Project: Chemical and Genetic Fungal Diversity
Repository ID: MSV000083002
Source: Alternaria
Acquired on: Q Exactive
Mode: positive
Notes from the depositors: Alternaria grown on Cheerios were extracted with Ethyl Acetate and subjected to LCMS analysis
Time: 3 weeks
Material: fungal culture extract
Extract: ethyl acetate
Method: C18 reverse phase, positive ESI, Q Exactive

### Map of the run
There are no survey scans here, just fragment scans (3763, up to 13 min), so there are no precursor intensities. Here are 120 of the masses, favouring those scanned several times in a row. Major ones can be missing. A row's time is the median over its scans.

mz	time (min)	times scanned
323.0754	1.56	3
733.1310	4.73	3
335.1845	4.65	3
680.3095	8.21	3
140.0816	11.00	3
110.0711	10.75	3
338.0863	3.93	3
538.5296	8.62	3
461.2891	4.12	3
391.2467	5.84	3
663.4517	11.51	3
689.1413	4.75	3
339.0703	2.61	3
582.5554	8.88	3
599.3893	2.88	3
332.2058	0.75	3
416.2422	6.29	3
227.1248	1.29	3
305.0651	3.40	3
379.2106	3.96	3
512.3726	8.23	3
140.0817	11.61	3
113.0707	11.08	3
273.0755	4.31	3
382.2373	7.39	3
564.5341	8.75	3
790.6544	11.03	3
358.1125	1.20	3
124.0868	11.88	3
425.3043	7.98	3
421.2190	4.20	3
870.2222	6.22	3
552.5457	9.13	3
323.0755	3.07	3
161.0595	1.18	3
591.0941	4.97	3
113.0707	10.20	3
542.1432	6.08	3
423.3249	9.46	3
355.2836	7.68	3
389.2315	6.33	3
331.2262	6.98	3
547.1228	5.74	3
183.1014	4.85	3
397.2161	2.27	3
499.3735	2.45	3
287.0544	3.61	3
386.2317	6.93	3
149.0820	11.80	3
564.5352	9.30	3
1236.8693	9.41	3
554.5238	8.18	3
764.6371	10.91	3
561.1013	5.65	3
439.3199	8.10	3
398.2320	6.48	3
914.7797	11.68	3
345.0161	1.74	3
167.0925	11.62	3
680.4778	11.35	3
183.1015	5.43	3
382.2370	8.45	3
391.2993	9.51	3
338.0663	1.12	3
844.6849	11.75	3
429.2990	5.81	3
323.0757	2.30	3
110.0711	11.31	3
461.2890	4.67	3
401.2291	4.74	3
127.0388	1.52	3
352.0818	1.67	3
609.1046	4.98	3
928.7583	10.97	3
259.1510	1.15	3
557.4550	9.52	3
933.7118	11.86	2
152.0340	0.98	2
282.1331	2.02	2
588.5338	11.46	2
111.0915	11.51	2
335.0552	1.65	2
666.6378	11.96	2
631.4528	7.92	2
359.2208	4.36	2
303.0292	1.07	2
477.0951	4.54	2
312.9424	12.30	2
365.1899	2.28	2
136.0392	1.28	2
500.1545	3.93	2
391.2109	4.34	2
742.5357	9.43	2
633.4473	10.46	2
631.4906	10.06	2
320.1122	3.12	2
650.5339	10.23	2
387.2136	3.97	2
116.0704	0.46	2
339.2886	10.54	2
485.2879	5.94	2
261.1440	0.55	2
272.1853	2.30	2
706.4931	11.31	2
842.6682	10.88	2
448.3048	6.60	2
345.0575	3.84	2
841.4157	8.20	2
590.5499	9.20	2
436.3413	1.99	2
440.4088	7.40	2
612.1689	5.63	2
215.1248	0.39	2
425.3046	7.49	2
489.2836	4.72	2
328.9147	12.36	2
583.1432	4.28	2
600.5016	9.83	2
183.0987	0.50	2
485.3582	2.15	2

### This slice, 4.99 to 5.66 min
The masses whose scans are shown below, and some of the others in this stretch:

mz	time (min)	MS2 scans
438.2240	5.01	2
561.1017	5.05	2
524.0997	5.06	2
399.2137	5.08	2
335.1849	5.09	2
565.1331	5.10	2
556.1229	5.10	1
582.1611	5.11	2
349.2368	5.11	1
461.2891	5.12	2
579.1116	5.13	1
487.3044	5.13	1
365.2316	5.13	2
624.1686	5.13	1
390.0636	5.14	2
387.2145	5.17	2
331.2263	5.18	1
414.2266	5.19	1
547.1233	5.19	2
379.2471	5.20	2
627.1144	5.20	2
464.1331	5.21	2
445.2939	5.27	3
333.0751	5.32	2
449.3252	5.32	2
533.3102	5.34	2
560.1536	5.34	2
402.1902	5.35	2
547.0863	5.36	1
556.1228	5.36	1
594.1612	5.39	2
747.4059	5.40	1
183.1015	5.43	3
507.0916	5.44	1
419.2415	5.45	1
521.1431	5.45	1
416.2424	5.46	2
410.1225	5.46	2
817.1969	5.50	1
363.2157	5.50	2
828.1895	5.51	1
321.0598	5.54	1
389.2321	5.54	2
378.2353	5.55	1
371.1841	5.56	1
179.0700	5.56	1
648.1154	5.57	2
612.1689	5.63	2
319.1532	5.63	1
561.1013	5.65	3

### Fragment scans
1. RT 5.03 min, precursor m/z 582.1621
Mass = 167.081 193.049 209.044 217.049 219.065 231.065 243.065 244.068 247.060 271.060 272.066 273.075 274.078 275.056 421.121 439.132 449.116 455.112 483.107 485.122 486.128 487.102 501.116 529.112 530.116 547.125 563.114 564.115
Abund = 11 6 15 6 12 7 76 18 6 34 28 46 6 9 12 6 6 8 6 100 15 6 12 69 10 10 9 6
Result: Ion C29H28NO12+, likely [M+NH4]+ of C29H24O12; structure open. Estimated probability 0.94.
Assigned peaks:
193.049 C10H9O4+
209.044 C10H9O5+
217.049 C12H9O4+
219.065 C12H11O4+
231.065 C13H11O4+
243.065 C14H11O4+
247.060 C13H11O5+
271.060 C15H11O5+
273.075 C15H13O5+
455.112 C27H19O7+
483.107 C28H19O8+
485.122 C28H21O8+
487.102 C27H19O9+
501.116 C28H21O9+
529.112 C29H21O10+ (loss of 2 H2O + NH3)

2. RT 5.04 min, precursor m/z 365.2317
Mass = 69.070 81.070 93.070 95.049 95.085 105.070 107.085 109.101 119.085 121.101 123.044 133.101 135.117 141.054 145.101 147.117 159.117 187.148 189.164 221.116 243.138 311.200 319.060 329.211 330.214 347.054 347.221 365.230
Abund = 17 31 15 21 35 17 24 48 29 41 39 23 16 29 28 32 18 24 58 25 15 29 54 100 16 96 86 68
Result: Ion C21H33O5+, likely [M+H]+ of C21H32O5; structure open. Estimated probability 0.90.
Assigned peaks:
69.070 C5H9+
81.070 C6H9+
93.070 C7H9+
95.049 C6H7O+
95.085 C7H11+
105.070 C8H9+
107.085 C8H11+
109.101 C8H13+
119.085 C9H11+
121.101 C9H13+
123.044 C7H7O2+
133.101 C10H13+
135.117 C10H15+
141.054 C7H9O3+
145.101 C11H13+
147.117 C11H15+
159.117 C12H15+
187.148 C14H19+
189.164 C14H21+
311.200 C21H27O2+ (loss of 3 H2O)
329.211 C21H29O3+ (loss of 2 H2O)
347.221 C21H31O4+ (loss of H2O)
365.230 precursor

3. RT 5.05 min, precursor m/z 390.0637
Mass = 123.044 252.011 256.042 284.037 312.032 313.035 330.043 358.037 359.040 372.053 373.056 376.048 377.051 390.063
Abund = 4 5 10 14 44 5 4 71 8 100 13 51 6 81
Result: Ion C18H16NO7S+, likely [M+H]+ of C18H15NO7S; structure open. Estimated probability 0.81.
Assigned peaks:
123.044 C7H7O2+
256.042 C14H10NO2S+
284.037 C15H10NO3S+
312.032 C16H10NO4S+ (loss of C2H6O3)
330.043 C16H12NO5S+ (loss of C2H4O2)
358.037 C17H12NO6S+ (loss of CH4O)
372.053 C18H14NO6S+ (loss of H2O)
376.048 C17H14NO7S+ (loss of CH2)
390.063 precursor

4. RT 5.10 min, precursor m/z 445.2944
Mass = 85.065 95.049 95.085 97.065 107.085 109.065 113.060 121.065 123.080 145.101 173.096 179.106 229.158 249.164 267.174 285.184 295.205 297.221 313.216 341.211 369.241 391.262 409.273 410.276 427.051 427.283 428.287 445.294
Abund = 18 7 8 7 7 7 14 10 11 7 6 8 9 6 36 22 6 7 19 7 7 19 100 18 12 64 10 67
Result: Ion formula C27H41O5+; adduct and structure open. Estimated probability 1.00.
Assigned peaks:
85.065 C5H9O+
95.049 C6H7O+
95.085 C7H11+
97.065 C6H9O+
107.085 C8H11+
109.065 C7H9O+
113.060 C6H9O2+
121.065 C8H9O+
123.080 C8H11O+
145.101 C11H13+
173.096 C12H13O+
179.106 C11H15O2+
229.158 C16H21O+
267.174 C19H23O+
285.184 C19H25O2+
295.205 C21H27O+
297.221 C21H29O+
313.216 C21H29O2+
341.211 C22H29O3+
369.241 C24H33O3+ (loss of C3H8O2)
391.262 C27H35O2+ (loss of 3 H2O)
409.273 C27H37O3+ (loss of 2 H2O)
427.283 C27H39O4+ (loss of H2O)
445.294 precursor

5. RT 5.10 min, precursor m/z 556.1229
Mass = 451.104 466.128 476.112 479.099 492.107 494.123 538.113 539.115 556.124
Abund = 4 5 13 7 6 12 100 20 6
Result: Ion C30H22NO10+, likely [M+H]+ of C30H21NO10; structure open. Estimated probability 0.97.
Assigned peaks:
466.128 C28H20NO6+ (loss of C2H2O4)
476.112 C29H18NO6+ (loss of CH4O4)
492.107 C29H18NO7+ (loss of CH2O2 + H2O)
494.123 C29H20NO7+ (loss of CH2O3)
538.113 C30H20NO9+ (loss of H2O)
556.124 precursor

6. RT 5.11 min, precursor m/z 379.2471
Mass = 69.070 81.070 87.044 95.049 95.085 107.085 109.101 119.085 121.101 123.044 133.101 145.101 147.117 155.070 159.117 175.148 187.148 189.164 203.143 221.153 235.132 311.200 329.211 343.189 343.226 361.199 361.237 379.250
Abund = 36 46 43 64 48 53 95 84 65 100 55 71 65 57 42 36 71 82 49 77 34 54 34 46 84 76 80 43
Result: Ion formula C22H35O5+; adduct and structure open. Estimated probability 1.00. Class: Prenol lipids.
Assigned peaks:
69.070 C5H9+
81.070 C6H9+
87.044 C4H7O2+
95.049 C6H7O+
95.085 C7H11+
107.085 C8H11+
109.101 C8H13+
119.085 C9H11+
121.101 C9H13+
123.044 C7H7O2+
133.101 C10H13+
145.101 C11H13+
147.117 C11H15+
155.070 C8H11O3+
159.117 C12H15+
175.148 C13H19+
187.148 C14H19+
189.164 C14H21+
203.143 C14H19O+
221.153 C14H21O2+
311.200 C21H27O2+
329.211 C21H29O3+
343.226 C22H31O3+ (loss of 2 H2O)
361.237 C22H33O4+ (loss of H2O)
379.250 precursor

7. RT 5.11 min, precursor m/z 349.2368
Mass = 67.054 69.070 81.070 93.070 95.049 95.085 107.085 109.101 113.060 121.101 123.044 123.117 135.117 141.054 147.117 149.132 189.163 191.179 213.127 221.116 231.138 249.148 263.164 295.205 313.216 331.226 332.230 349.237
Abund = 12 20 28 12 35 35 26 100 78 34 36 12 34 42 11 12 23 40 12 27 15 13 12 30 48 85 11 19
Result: Ion formula C21H33O4+; adduct and structure open. Estimated probability 1.00. Class: Prenol lipids.
Assigned peaks:
67.054 C5H7+
69.070 C5H9+
81.070 C6H9+
93.070 C7H9+
95.049 C6H7O+
95.085 C7H11+
107.085 C8H11+
109.101 C8H13+
113.060 C6H9O2+
121.101 C9H13+
123.044 C7H7O2+
123.117 C9H15+
135.117 C10H15+
141.054 C7H9O3+
147.117 C11H15+
149.132 C11H17+
189.163 C14H21+
191.179 C14H23+
221.116 C13H17O3+
231.138 C15H19O2+
249.148 C15H21O3+
263.164 C16H23O3+ (loss of C5H10O)
295.205 C21H27O+ (loss of 3 H2O)
313.216 C21H29O2+ (loss of 2 H2O)
331.226 C21H31O3+ (loss of H2O)
349.237 precursor

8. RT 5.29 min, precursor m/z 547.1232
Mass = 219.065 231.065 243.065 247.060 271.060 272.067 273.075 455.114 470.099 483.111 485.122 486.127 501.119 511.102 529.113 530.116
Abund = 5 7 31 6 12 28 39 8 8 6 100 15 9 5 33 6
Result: This mass peaks at the same time as that of scan 1, and together they fit one molecule, C29H24O12, as [M+NH4]+ there and [M+H-H2O]+ here. That would make the ion C29H23O11+.
Assigned peaks:
219.065 C12H11O4+
231.065 C13H11O4+
243.065 C14H11O4+
247.060 C13H11O5+
271.060 C15H11O5+
272.067 C15H12O5+•
273.075 C15H13O5+
485.122 C28H21O8+ (loss of CH2O3)
511.102 C29H19O9+ (loss of 2 H2O)
529.113 C29H21O10+ (loss of H2O)

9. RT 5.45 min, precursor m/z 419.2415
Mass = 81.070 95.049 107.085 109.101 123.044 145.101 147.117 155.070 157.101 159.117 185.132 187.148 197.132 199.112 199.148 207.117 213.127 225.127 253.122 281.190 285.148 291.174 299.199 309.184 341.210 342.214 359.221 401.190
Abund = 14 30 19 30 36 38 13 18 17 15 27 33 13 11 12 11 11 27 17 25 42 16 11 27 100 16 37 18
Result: Best ion formula, uncertain: C24H35O6+. Estimated probability 0.63.
Assigned peaks:
81.070 C6H9+
95.049 C6H7O+
107.085 C8H11+
109.101 C8H13+
123.044 C7H7O2+
145.101 C11H13+
147.117 C11H15+
155.070 C8H11O3+
157.101 C12H13+
159.117 C12H15+
185.132 C14H17+
187.148 C14H19+
197.132 C15H17+
199.112 C14H15O+
199.148 C15H19+
207.117 C16H15+
213.127 C15H17O+
225.127 C16H17O+
281.190 C20H25O+
285.148 C18H21O3+
291.174 C21H23O+
299.199 C20H27O2+
309.184 C21H25O2+
341.210 C22H29O3+ (loss of C2H6O3)
359.221 C22H31O4+ (loss of C2H4O2)

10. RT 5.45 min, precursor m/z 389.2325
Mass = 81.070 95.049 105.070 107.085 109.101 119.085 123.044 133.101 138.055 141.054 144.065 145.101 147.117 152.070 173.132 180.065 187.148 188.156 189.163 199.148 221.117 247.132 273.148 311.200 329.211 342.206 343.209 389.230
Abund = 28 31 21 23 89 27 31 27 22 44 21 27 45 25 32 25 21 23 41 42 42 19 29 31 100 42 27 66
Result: Ion C23H33O5+, likely [M+H]+ of C23H32O5; structure open. Estimated probability 0.80. Class: Prenol lipids.
Assigned peaks:
81.070 C6H9+
95.049 C6H7O+
105.070 C8H9+
107.085 C8H11+
109.101 C8H13+
119.085 C9H11+
123.044 C7H7O2+
133.101 C10H13+
141.054 C7H9O3+
145.101 C11H13+
147.117 C11H15+
173.132 C13H17+
187.148 C14H19+
188.156 C14H20+•
189.163 C14H21+
199.148 C15H19+
221.117 C13H17O3+
247.132 C15H19O3+
273.148 C17H21O3+
311.200 C21H27O2+ (loss of C2H6O3)
329.211 C21H29O3+ (loss of C2H4O2)
389.230 precursor

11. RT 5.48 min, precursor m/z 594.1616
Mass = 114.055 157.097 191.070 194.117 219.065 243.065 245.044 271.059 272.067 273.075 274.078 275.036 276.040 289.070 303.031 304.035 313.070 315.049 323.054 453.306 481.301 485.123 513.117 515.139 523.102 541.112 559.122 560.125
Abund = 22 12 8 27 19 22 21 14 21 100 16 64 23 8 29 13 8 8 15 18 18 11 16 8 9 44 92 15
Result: Best ion formula, uncertain: C30H28NO12+. Estimated probability 0.81.
Assigned peaks:
191.070 C11H11O3+
194.117 C11H16NO2+
219.065 C12H11O4+
243.065 C14H11O4+
245.044 C13H9O5+
271.059 C15H11O5+
272.067 C15H12O5+•
273.075 C15H13O5+
289.070 C15H13O6+
313.070 C17H13O6+
315.049 C16H11O7+
323.054 C18H11O6+
485.123 C28H21O8+
513.117 C29H21O9+
523.102 C30H19O9+
541.112 C30H21O10+ (loss of 2 H2O + NH3)
559.122 C30H23O11+ (loss of H2O + NH3)

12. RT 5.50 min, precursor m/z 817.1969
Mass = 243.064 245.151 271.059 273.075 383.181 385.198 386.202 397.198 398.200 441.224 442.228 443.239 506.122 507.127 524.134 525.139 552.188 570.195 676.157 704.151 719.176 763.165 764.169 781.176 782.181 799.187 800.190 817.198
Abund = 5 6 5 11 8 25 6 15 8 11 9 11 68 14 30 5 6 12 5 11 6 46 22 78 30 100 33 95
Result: Precursor loses H2O to 799.187, 2 H2O to 781.176, 3 H2O to 763.165. Formula: undetermined. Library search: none.

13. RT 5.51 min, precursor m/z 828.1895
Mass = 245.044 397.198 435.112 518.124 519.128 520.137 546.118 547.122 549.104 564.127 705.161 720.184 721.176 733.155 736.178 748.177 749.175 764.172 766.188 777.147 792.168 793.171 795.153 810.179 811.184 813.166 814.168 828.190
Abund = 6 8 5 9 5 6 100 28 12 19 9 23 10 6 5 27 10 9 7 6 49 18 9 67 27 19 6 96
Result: Precursor loses H2O to 810.179, 2 H2O to 792.168. Formula: undetermined. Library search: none.

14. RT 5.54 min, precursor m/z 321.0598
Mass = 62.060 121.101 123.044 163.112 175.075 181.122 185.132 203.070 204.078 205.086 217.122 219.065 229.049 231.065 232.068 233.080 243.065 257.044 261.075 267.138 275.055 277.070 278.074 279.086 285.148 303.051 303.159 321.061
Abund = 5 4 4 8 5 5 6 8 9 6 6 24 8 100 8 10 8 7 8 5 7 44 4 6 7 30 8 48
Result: [M+H]+ of C15H12O8; a weak lead is alternarian acid, COc1cc(O)c(C(=O)O)c(-c2c(C)cc(C(=O)O)oc2=O)c1 or something close to it. Estimated probability 0.54.
Ranked candidates for C15H12O8 [M+H]+:
alternarian acid, COc1cc(O)c(C(=O)O)c(-c2c(C)cc(C(=O)O)oc2=O)c1 (10%)
Alternatain B, COc1cc(O)c(C(=O)O)c(-c2cc(=O)oc(C(=O)O)c2C)c1 (5%)
none of these (85%)
Assigned peaks:
123.044 C7H7O2+
175.075 C11H11O2+
203.070 C12H11O3+
205.086 C12H13O3+
219.065 C12H11O4+
229.049 C13H9O4+ (loss of C2H4O4)
231.065 C13H11O4+ (loss of C2H2O4)
233.080 C13H13O4+ (loss of C2O4)
243.065 C14H11O4+ (loss of CH2O4)
257.044 C14H9O5+ (loss of CH2O2 + H2O)
275.055 C14H11O6+ (loss of CH2O2)
277.070 C14H13O6+ (loss of CO2)
321.061 precursor

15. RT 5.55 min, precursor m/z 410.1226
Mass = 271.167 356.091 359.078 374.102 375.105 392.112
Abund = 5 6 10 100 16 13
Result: Ion C22H20NO7+, likely [M+H]+ of C22H19NO7; structure open. Estimated probability 0.86.
Assigned peaks:
356.091 C22H14NO4+ (loss of 3 H2O)
374.102 C22H16NO5+ (loss of 2 H2O)
392.112 C22H18NO6+ (loss of H2O)

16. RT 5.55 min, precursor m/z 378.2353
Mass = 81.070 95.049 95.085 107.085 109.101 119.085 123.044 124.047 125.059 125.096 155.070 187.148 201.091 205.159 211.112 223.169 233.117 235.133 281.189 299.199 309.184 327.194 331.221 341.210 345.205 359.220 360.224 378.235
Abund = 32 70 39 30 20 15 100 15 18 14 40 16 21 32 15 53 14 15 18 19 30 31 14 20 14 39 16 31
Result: Low-mass fragments fit 155.070 C8H11O3+, 125.096 C8H13O+, 125.059 C7H9O2+, 123.044 C7H7O2+, 119.085 C9H11+, 109.101 C8H13+, 107.085 C8H11+, 95.085 C7H11+, 95.049 C6H7O+, 81.070 C6H9+. Tentative formulas, best first: C18H33N3NaO4+, score 0.09. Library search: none.

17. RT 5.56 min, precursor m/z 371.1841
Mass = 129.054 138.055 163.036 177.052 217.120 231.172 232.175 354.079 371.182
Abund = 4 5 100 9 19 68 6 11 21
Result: Ion C20H28NaO5+, likely [M+Na]+ of C20H28O5; structure open. Estimated probability 0.88.
Assigned peaks:
129.054 C6H9O3+
163.036 C7H8NaO3+
177.052 C8H10NaO3+
217.120 C12H18NaO2+
231.172 C14H24NaO+
371.182 precursor

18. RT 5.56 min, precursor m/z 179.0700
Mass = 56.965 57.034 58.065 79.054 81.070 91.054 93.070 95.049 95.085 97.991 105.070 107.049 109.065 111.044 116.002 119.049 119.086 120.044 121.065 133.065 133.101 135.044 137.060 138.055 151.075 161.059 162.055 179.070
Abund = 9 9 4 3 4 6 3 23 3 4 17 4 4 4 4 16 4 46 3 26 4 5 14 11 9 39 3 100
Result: Ion C10H11O3+, likely [M+H]+ of C10H10O3; structure open. Estimated probability 0.88.
Assigned peaks:
57.034 C3H5O+
79.054 C6H7+
81.070 C6H9+ (loss of C4H2O3)
91.054 C7H7+ (loss of C3H4O3)
93.070 C7H9+ (loss of C3H2O3)
95.049 C6H7O+ (loss of C4H4O2)
95.085 C7H11+ (loss of C3O3)
105.070 C8H9+ (loss of C2H2O3)
107.049 C7H7O+ (loss of C3H4O2)
109.065 C7H9O+ (loss of C3H2O2)
111.044 C6H7O2+ (loss of C4H4O)
119.049 C8H7O+ (loss of C2H4O2)
121.065 C8H9O+ (loss of C2H2O2)
133.065 C9H9O+ (loss of CH2O2)
135.044 C8H7O2+ (loss of C2H4O)
137.060 C8H9O2+ (loss of C2H2O)
151.075 C9H11O2+ (loss of CO)
161.059 C10H9O2+ (loss of H2O)
179.070 precursor

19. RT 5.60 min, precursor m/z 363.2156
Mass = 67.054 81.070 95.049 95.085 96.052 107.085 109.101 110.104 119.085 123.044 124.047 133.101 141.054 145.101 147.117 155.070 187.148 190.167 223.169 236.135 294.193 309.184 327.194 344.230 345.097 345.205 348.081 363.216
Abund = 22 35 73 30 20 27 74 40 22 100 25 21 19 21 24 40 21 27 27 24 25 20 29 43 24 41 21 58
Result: Ion C21H31O5+, likely [M+H]+ of C21H30O5; structure open. Estimated probability 0.87.
Assigned peaks:
67.054 C5H7+
81.070 C6H9+
95.049 C6H7O+
95.085 C7H11+
107.085 C8H11+
109.101 C8H13+
119.085 C9H11+
123.044 C7H7O2+
133.101 C10H13+
141.054 C7H9O3+
145.101 C11H13+
147.117 C11H15+
155.070 C8H11O3+
187.148 C14H19+
223.169 C14H23O2+
309.184 C21H25O2+ (loss of 3 H2O)
345.205 C21H29O4+ (loss of H2O)
363.216 precursor

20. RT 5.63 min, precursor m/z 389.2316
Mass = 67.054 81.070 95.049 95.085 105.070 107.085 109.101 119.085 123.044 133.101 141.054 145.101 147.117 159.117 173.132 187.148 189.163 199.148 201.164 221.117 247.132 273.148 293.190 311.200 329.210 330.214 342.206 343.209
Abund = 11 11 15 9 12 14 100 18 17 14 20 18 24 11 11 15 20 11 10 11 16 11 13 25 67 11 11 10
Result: Ion C23H33O5+, likely [M+H]+ of C23H32O5; structure open. Estimated probability 0.81. Class: Prenol lipids.
Assigned peaks:
67.054 C5H7+
81.070 C6H9+
95.049 C6H7O+
95.085 C7H11+
105.070 C8H9+
107.085 C8H11+
109.101 C8H13+
119.085 C9H11+
123.044 C7H7O2+
133.101 C10H13+
141.054 C7H9O3+
145.101 C11H13+
147.117 C11H15+
159.117 C12H15+
173.132 C13H17+
187.148 C14H19+
189.163 C14H21+
199.148 C15H19+
201.164 C15H21+
221.117 C13H17O3+
247.132 C15H19O3+
273.148 C17H21O3+
293.190 C21H25O+
311.200 C21H27O2+ (loss of C2H6O3)
329.210 C21H29O3+ (loss of C2H4O2)

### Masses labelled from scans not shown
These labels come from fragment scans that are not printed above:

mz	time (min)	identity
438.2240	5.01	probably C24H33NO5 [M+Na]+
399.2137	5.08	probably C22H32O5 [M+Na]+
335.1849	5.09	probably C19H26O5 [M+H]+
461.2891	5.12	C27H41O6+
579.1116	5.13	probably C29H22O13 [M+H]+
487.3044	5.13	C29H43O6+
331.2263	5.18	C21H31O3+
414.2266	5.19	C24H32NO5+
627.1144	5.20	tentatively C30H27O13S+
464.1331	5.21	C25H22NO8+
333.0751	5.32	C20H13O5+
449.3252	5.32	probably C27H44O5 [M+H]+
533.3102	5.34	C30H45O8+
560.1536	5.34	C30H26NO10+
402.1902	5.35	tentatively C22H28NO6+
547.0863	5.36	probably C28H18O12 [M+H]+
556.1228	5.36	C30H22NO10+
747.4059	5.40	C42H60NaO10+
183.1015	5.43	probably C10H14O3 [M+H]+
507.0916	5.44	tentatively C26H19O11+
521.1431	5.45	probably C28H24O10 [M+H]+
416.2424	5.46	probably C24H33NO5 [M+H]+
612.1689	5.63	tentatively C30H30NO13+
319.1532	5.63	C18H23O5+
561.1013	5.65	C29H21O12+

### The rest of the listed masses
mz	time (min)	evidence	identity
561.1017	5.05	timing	probably [M+H-H2O]+ of the molecule that gives 579.1116 (C29H22O13)
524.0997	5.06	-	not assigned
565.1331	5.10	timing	probably [M+H]+ of the molecule that gives 582.1611 (C29H24O12)
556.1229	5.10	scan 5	probably C30H21NO10 [M+H]+
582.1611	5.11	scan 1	probably C29H24O12 [M+NH4]+
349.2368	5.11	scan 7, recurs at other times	C21H33O4+ (perhaps background, or a peak's tail)
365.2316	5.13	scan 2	probably C21H32O5 [M+H]+
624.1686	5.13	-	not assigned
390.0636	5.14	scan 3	probably C18H15NO7S [M+H]+
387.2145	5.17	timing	probably [M+Na]+ of the molecule that gives 365.2316 (C21H32O5)
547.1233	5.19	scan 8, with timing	probably [M+H-H2O]+ of the molecule that gives 582.1611 (C29H24O12)
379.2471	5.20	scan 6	C22H35O5+
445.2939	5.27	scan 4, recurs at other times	C27H41O5+ (perhaps background, or a peak's tail)
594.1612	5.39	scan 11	tentatively C30H28NO12+
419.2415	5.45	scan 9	tentatively C24H35O6+
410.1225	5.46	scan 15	probably C22H19NO7 [M+H]+
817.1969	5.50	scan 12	not assigned
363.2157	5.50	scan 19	probably C21H30O5 [M+H]+
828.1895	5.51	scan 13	not assigned
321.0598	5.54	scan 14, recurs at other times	tentatively alternarian acid or an isomer, C15H12O8 [M+H]+ (perhaps background, or a peak's tail)
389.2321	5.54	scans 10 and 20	probably C23H32O5 [M+H]+
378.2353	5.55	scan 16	not assigned
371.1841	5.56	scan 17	probably C20H28O5 [M+Na]+
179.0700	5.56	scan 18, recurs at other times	probably C10H10O3 [M+H]+ (perhaps background, or a peak's tail)
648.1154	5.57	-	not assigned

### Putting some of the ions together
- At 5.11 min, 3 masses probably come from one molecule, C29H24O12: 582.1611 [M+NH4]+, 565.1331 [M+H]+ and 547.1233 [M+H-H2O]+.
- At 5.13 min, 2 masses probably come from one molecule, C29H22O13: 579.1116 [M+H]+ and 561.1017 [M+H-H2O]+.
- At 5.13 min, 2 masses probably come from one molecule, C21H32O5: 365.2316 [M+H]+ and 387.2145 [M+Na]+.